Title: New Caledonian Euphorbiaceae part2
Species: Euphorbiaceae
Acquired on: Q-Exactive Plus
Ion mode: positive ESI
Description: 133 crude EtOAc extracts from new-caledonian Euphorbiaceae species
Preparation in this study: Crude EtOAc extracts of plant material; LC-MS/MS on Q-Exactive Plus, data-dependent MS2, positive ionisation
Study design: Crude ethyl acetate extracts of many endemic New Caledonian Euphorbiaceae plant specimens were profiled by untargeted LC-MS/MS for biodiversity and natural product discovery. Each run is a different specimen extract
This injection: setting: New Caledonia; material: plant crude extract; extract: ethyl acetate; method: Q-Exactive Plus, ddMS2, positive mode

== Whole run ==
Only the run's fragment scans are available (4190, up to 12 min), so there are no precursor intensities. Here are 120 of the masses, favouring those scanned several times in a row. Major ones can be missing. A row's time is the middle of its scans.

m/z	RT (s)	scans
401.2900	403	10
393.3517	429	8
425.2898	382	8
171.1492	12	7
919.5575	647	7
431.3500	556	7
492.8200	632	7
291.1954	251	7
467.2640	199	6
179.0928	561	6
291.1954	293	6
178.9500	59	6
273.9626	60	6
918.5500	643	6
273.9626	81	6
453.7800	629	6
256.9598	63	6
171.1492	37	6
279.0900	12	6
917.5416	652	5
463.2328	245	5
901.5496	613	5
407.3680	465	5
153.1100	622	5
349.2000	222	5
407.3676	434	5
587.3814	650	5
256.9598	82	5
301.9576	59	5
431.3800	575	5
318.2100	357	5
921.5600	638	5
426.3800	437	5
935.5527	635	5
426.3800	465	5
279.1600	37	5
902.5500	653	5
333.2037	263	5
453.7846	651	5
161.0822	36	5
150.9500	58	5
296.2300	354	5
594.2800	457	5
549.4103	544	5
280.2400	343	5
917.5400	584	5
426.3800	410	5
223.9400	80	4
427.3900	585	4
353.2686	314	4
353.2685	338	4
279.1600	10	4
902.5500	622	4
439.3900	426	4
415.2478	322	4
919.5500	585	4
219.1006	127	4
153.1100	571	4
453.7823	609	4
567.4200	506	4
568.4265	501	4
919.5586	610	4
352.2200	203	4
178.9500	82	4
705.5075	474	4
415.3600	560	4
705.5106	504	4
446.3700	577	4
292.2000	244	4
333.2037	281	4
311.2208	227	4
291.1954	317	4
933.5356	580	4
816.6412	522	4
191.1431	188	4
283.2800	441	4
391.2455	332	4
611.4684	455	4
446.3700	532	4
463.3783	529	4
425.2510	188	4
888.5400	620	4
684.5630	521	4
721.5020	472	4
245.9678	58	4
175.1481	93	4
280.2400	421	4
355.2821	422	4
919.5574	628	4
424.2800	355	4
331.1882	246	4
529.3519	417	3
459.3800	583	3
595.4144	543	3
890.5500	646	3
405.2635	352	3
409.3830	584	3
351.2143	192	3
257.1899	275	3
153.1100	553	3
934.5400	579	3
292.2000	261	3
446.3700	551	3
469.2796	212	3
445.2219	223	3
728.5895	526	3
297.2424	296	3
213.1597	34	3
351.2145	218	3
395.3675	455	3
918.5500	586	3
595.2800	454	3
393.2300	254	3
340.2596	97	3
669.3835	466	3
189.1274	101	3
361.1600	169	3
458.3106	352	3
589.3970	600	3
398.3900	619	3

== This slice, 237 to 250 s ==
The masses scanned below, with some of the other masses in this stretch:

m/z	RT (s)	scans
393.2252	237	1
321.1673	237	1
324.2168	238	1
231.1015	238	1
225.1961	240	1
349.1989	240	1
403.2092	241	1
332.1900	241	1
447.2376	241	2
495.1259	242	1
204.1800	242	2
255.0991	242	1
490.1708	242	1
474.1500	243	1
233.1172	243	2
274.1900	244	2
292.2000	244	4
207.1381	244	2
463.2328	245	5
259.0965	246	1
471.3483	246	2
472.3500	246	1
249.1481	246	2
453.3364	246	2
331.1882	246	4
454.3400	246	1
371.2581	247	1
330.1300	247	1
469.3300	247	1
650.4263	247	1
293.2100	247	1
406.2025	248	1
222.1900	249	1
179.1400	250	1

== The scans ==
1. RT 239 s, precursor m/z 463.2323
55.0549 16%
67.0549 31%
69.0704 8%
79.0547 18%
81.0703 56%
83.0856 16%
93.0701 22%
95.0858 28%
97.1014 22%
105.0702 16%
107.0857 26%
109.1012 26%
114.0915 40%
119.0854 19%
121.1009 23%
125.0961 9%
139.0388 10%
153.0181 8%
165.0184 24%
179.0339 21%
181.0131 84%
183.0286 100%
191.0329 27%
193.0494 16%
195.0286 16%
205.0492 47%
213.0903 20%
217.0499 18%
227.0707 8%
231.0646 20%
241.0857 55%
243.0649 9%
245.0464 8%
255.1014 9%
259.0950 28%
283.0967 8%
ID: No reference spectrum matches. No confident formula. Low-mass fragments fit 125.0961 C8H13O+, 119.0854 C9H11+, 114.0915 C6H12NO+, 109.1012 C8H13+, 107.0857 C8H11+, 105.0702 C8H9+, 97.1014 C7H13+, 95.0858 C7H11+, 93.0701 C7H9+, 83.0856 C6H11+, 81.0703 C6H9+, 79.0547 C6H7+, 69.0704 C5H9+, 67.0549 C5H7+, 55.0549 C4H7+.

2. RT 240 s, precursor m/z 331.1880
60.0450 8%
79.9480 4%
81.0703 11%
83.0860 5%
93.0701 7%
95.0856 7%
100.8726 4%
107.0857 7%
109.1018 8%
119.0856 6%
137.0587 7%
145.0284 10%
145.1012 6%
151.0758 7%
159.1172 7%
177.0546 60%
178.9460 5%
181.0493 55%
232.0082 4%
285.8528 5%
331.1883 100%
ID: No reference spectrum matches. No confident formula. Low-mass fragments fit 159.1172 C12H15+, 145.1012 C11H13+, 119.0856 C9H11+, 109.1018 C8H13+, 107.0857 C8H11+, 95.0856 C7H11+, 93.0701 C7H9+, 83.0860 C6H11+, 81.0703 C6H9+, 60.0450 C2H6NO+.

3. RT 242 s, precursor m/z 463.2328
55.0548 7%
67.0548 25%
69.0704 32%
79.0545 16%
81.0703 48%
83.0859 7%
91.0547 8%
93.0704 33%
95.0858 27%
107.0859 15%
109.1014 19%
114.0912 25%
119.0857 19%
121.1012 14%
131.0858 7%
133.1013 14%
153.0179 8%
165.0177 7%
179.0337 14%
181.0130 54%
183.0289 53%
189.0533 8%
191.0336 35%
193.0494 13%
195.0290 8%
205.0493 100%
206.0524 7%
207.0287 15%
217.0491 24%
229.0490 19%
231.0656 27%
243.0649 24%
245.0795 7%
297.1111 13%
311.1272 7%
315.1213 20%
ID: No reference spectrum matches. No confident formula. Low-mass fragments fit 131.0858 C10H11+, 119.0857 C9H11+, 109.1014 C8H13+, 107.0859 C8H11+, 95.0858 C7H11+, 93.0704 C7H9+, 91.0547 C7H7+, 83.0859 C6H11+, 81.0703 C6H9+, 79.0545 C6H7+, 69.0704 C5H9+, 67.0548 C5H7+, 55.0548 C4H7+.

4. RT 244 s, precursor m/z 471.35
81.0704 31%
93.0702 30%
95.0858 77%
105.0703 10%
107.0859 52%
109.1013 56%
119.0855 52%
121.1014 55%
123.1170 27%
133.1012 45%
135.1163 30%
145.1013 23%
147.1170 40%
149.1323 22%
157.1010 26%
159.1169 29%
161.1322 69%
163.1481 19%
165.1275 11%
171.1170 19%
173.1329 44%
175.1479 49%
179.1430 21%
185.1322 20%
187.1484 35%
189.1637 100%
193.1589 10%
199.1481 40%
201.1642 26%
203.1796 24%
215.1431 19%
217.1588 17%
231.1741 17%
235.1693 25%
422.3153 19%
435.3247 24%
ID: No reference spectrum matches. No confident formula. Low-mass fragments fit 173.1329 C13H17+, 171.1170 C13H15+, 165.1275 C11H17O+, 163.1481 C12H19+, 161.1322 C12H17+, 159.1169 C12H15+, 157.1010 C12H13+, 149.1323 C11H17+, 145.1013 C11H13+, 123.1170 C9H15+, 119.0855 C9H11+, 109.1013 C8H13+, 107.0859 C8H11+, 105.0703 C8H9+, 95.0858 C7H11+, 93.0702 C7H9+, 81.0704 C6H9+.

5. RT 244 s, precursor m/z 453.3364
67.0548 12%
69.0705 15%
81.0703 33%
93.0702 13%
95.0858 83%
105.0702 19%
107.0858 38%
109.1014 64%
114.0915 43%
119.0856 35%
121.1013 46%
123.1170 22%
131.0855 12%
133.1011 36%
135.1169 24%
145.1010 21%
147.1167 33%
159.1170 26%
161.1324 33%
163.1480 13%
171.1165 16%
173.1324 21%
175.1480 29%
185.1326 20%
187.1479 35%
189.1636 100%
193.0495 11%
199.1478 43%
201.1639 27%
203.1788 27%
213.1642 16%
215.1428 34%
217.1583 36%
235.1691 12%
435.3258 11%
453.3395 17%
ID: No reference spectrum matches. No confident formula. Low-mass fragments fit 173.1324 C13H17+, 171.1165 C13H15+, 163.1480 C12H19+, 161.1324 C12H17+, 159.1170 C12H15+, 145.1010 C11H13+, 131.0855 C10H11+, 123.1170 C9H15+, 119.0856 C9H11+, 114.0915 C6H12NO+, 109.1014 C8H13+, 107.0858 C8H11+, 105.0702 C8H9+, 95.0858 C7H11+, 93.0702 C7H9+, 81.0703 C6H9+, 69.0705 C5H9+, 67.0548 C5H7+.

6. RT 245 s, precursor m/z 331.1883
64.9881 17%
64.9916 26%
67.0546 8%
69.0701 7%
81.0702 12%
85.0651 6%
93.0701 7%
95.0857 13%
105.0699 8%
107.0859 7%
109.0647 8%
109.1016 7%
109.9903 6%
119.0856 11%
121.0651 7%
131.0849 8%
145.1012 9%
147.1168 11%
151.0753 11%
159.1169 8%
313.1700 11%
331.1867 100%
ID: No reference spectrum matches. No confident formula. Low-mass fragments fit 159.1169 C12H15+, 145.1012 C11H13+, 121.0651 C8H9O+, 119.0856 C9H11+, 109.1016 C8H13+, 107.0859 C8H11+, 105.0699 C8H9+, 95.0857 C7H11+, 93.0701 C7H9+, 85.0651 C5H9O+, 81.0702 C6H9+, 69.0701 C5H9+, 67.0546 C5H7+.

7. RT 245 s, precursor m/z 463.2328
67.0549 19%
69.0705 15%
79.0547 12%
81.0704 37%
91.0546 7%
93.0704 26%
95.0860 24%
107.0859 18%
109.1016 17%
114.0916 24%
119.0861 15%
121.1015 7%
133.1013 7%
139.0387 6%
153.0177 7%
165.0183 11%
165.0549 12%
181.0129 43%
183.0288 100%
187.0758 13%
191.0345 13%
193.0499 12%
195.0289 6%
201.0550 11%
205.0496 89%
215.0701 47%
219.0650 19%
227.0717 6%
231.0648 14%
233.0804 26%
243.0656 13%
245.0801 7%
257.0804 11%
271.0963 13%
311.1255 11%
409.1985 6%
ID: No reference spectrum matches. No confident formula. Low-mass fragments fit 119.0861 C9H11+, 114.0916 C6H12NO+, 109.1016 C8H13+, 107.0859 C8H11+, 95.0860 C7H11+, 93.0704 C7H9+, 91.0546 C7H7+, 81.0704 C6H9+, 79.0547 C6H7+, 69.0705 C5H9+, 67.0549 C5H7+.

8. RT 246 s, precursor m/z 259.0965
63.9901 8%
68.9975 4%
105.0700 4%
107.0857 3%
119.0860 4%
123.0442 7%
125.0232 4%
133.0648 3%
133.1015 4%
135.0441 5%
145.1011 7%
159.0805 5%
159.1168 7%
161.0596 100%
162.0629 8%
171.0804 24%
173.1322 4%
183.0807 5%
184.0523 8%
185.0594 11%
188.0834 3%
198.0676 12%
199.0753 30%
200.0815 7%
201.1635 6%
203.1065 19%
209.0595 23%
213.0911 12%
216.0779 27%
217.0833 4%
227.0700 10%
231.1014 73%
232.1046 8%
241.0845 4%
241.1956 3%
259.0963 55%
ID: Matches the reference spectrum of Yangonin. Formula C15H14O4, ion [M+H]+, structure COc1ccc(C=Cc2cc(OC)cc(=O)o2)cc1. Class: Kavalactones.
Annotated peaks: 68.9975 C3HO2+ loss of C12H14O2; 123.0442 C7H7O2+ loss of C8H8O2; 125.0232 C6H5O3+ from *c1cc(OC)cc(=O)o1; 133.0648 C9H9O+ from *C=Cc1ccc(OC)cc1; 135.0441 C8H7O2+ loss of C7H8O2; 159.0805 C11H11O+ loss of C4H4O3; 161.0596 C10H9O2+ loss of C5H6O2; 171.0804 C12H11O+ loss of C3H4O3; 183.0807 C13H11O+ loss of C2H4O3; 185.0594 C12H9O2+ loss of C3H6O2; 198.0676 C13H10O2+•; 199.0753 C13H11O2+ loss of C2H4O2; 203.1065 C13H15O2+ loss of C2O2; 209.0595 C14H9O2+; 213.0911 C14H13O2+ loss of CH2O2; 216.0779 C13H12O3+•; 227.0700 C14H11O3+ loss of CH4O; 231.1014 C14H15O3+ loss of CO; 259.0963 precursor

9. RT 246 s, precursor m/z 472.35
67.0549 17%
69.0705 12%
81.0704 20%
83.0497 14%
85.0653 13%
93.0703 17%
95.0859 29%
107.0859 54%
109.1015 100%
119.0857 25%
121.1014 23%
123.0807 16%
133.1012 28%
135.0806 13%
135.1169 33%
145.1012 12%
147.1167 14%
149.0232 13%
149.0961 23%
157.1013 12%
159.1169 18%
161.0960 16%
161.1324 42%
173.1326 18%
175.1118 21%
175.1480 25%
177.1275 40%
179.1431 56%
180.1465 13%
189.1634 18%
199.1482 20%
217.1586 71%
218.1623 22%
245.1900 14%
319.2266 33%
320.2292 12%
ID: Ion formula probably C30H47O4+. What was isolated is the M+1 isotope of that ion.

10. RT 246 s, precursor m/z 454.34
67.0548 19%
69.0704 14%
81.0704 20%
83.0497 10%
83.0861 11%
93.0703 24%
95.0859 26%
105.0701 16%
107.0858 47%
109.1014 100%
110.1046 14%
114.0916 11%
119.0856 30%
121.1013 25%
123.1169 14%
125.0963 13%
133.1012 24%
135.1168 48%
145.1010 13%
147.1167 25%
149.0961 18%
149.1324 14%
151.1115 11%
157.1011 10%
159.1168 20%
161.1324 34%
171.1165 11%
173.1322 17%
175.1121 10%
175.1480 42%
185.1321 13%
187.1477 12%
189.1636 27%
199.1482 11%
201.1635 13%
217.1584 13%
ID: The ion is C30H45O3+. What was isolated is the M+1 isotope of that ion.

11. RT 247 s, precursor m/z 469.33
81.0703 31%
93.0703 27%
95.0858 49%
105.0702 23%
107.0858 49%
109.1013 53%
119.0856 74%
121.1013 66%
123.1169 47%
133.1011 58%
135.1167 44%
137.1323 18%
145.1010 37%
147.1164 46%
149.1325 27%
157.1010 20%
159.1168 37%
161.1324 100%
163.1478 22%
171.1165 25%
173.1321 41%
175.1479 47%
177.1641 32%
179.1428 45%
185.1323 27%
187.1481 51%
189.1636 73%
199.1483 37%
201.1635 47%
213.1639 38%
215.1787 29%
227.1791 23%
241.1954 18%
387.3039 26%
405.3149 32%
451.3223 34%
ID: Level 3: C30H44O4 | [M+H]+ | CC1(C(=O)O)CCC2(C)CCC3(C)C(=C2C1)CC(=O)C1C2(C)CCC(=O)C(C)(C)C2CCC13C or isomer.
Annotated peaks: 81.0703 C6H9+; 93.0703 C7H9+; 95.0858 C7H11+; 105.0702 C8H9+; 107.0858 C8H11+; 109.1013 C8H13+; 119.0856 C9H11+; 123.1169 C9H15+; 145.1010 C11H13+; 149.1325 C11H17+; 157.1010 C12H13+; 159.1168 C12H15+; 161.1324 C12H17+; 163.1478 C12H19+; 171.1165 C13H15+; 173.1321 C13H17+; 175.1479 C13H19+; 177.1641 C13H21+; 187.1481 C14H19+; 189.1636 C14H21+; 199.1483 C15H19+; 451.3223 C30H43O3+ loss of H2O

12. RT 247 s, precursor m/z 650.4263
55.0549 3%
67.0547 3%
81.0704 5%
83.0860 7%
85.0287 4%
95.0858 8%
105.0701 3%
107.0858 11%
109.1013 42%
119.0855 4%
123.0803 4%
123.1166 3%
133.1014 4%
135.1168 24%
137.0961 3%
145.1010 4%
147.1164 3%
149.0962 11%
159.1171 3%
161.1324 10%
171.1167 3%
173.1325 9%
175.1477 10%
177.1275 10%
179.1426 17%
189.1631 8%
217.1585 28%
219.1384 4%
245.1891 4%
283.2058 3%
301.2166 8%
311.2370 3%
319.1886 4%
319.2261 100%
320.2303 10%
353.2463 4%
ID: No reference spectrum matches. No confident formula. Low-mass fragments fit 173.1325 C13H17+, 161.1324 C12H17+, 149.0962 C10H13O+, 109.1013 C8H13+, 107.0858 C8H11+, 95.0858 C7H11+, 83.0860 C6H11+.

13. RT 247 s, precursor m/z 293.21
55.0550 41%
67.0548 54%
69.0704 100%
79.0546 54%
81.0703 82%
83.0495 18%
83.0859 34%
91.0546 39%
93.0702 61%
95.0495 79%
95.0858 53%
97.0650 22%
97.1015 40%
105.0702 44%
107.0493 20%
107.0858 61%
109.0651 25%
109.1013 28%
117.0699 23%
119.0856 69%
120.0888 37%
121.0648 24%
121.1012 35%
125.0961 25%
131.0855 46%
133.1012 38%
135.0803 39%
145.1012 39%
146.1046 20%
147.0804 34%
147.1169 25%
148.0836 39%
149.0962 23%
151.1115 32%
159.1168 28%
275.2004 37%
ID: Lipid FA 18:3;O2 (C18H30O4, [M+H-H2O]+), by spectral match. Class: fatty acid.
Annotated peaks: 55.0550 C4H7+; 67.0548 C5H7+; 69.0704 C5H9+; 79.0546 C6H7+; 81.0703 C6H9+; 83.0495 C5H7O+; 83.0859 C6H11+; 91.0546 C7H7+; 93.0702 C7H9+; 95.0495 C6H7O+ loss of C12H22O2; 95.0858 C7H11+ loss of C11H18O3; 97.0650 C6H9O+ loss of C12H20O2; 97.1015 C7H13+ loss of C11H16O3; 105.0702 C8H9+ loss of C10H20O3; 107.0493 C7H7O+ loss of C11H22O2; 107.0858 C8H11+ loss of C10H18O3; 109.0651 C7H9O+ loss of C11H20O2; 109.1013 C8H13+ loss of C10H16O3; 117.0699 C9H9+ loss of C9H20O3; 119.0856 C9H11+ loss of C9H18O3; 121.0648 C8H9O+ loss of C10H20O2; 125.0961 C8H13O+ loss of C10H16O2; 131.0855 C10H11+ loss of C8H18O3; 135.0803 C9H11O+ loss of C9H18O2; 145.1012 C11H13+ loss of C7H16O3; 149.0962 C10H13O+ loss of C8H16O2; 151.1115 C10H15O+ loss of C8H14O2; 159.1168 C12H15+ loss of C6H14O3; 275.2004 C18H27O2+ loss of H2O

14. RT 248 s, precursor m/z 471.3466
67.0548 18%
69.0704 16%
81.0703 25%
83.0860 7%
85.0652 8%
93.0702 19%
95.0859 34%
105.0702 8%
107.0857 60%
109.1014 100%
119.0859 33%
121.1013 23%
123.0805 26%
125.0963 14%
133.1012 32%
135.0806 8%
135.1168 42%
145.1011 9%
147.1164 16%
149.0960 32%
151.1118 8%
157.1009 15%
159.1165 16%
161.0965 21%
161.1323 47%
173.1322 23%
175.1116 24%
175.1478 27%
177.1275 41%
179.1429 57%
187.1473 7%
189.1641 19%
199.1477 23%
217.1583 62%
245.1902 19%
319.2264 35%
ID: C30H46O4, [M+H]+: enoxolone or an isomer (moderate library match). CC1(C(=O)O)CCC2(C)CCC3(C)C(=CC(=O)C4C5(C)CCC(O)C(C)(C)C5CCC43C)C2C1 Alternative with the same formula: CC1(C(=O)O)CCC2(C)CCC3(C)C(=C2C1)CC(=O)C1C2(C)CCC(O)C(C)(C)C2CCC13C. (Lipids and lipid-like molecules / Prenol lipids).
Annotated peaks: 67.0548 C5H7+; 69.0704 C5H9+; 81.0703 C6H9+; 93.0702 C7H9+; 95.0859 C7H11+; 105.0702 C8H9+; 107.0857 C8H11+; 109.1014 C8H13+; 119.0859 C9H11+; 135.0806 C9H11O+; 145.1011 C11H13+; 149.0960 C10H13O+; 157.1009 C12H13+; 159.1165 C12H15+; 161.0965 C11H13O+; 161.1323 C12H17+; 173.1322 C13H17+; 175.1478 C13H19+; 189.1641 C14H21+

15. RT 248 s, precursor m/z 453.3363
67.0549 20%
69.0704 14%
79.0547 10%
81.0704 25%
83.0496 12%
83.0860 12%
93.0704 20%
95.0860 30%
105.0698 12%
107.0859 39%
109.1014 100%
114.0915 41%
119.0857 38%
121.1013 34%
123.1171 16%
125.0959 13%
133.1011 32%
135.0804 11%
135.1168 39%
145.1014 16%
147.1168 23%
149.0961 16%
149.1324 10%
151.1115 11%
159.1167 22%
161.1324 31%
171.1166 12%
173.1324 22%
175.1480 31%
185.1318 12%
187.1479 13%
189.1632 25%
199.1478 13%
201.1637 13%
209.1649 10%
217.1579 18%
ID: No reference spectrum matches. No confident formula. Low-mass fragments fit 173.1324 C13H17+, 171.1166 C13H15+, 161.1324 C12H17+, 159.1167 C12H15+, 149.1324 C11H17+, 145.1014 C11H13+, 135.0804 C9H11O+, 123.1171 C9H15+, 119.0857 C9H11+, 114.0915 C6H12NO+, 109.1014 C8H13+, 107.0859 C8H11+, 105.0698 C8H9+, 95.0860 C7H11+, 93.0704 C7H9+, 83.0860 C6H11+, 83.0496 C5H7O+, 81.0704 C6H9+, 79.0547 C6H7+, 69.0704 C5H9+, 67.0549 C5H7+.

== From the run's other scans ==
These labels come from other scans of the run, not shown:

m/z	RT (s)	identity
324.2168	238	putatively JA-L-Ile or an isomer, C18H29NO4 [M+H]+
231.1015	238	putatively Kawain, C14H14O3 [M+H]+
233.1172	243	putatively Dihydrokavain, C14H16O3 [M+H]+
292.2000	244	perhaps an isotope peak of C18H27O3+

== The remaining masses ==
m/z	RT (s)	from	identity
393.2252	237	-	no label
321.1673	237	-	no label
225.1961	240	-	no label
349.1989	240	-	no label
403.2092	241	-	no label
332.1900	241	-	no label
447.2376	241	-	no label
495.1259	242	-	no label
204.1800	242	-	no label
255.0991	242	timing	probably [M+Na]+ of the molecule that gives 233.1172 (putatively Dihydrokavain)
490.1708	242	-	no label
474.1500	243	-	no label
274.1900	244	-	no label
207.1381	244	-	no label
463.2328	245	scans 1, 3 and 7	no label
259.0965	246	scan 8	putatively Yangonin, C15H14O4 [M+H]+
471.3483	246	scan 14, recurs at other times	tentatively enoxolone or an isomer, C30H46O4 [M+H]+ (perhaps background, or a peak's tail)
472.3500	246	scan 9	perhaps an isotope peak of C30H47O4+
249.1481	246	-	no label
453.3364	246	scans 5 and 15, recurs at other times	no label (perhaps background, or a peak's tail)
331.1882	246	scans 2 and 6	no label
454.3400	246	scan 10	perhaps an isotope peak of C30H45O3+
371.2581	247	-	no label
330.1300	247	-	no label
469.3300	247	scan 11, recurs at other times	tentatively CC1(C(=O)O)CCC2(C)CCC3(C)C(=C2C1)CC(=O)C1C2(C)CCC(=O)C(C)(C)C2CCC13C or an isomer, C30H44O4 [M+H]+ (perhaps background, or a peak's tail)
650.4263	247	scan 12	no label
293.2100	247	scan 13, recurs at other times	putatively FA 18:3;O2, C18H30O4 [M+H-H2O]+ (perhaps background, or a peak's tail)
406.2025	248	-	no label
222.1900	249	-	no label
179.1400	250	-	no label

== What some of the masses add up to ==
- At 243 s, 2 masses probably come from one molecule, putatively Dihydrokavain (C14H16O3): 233.1172 [M+H]+ and 255.0991 [M+Na]+.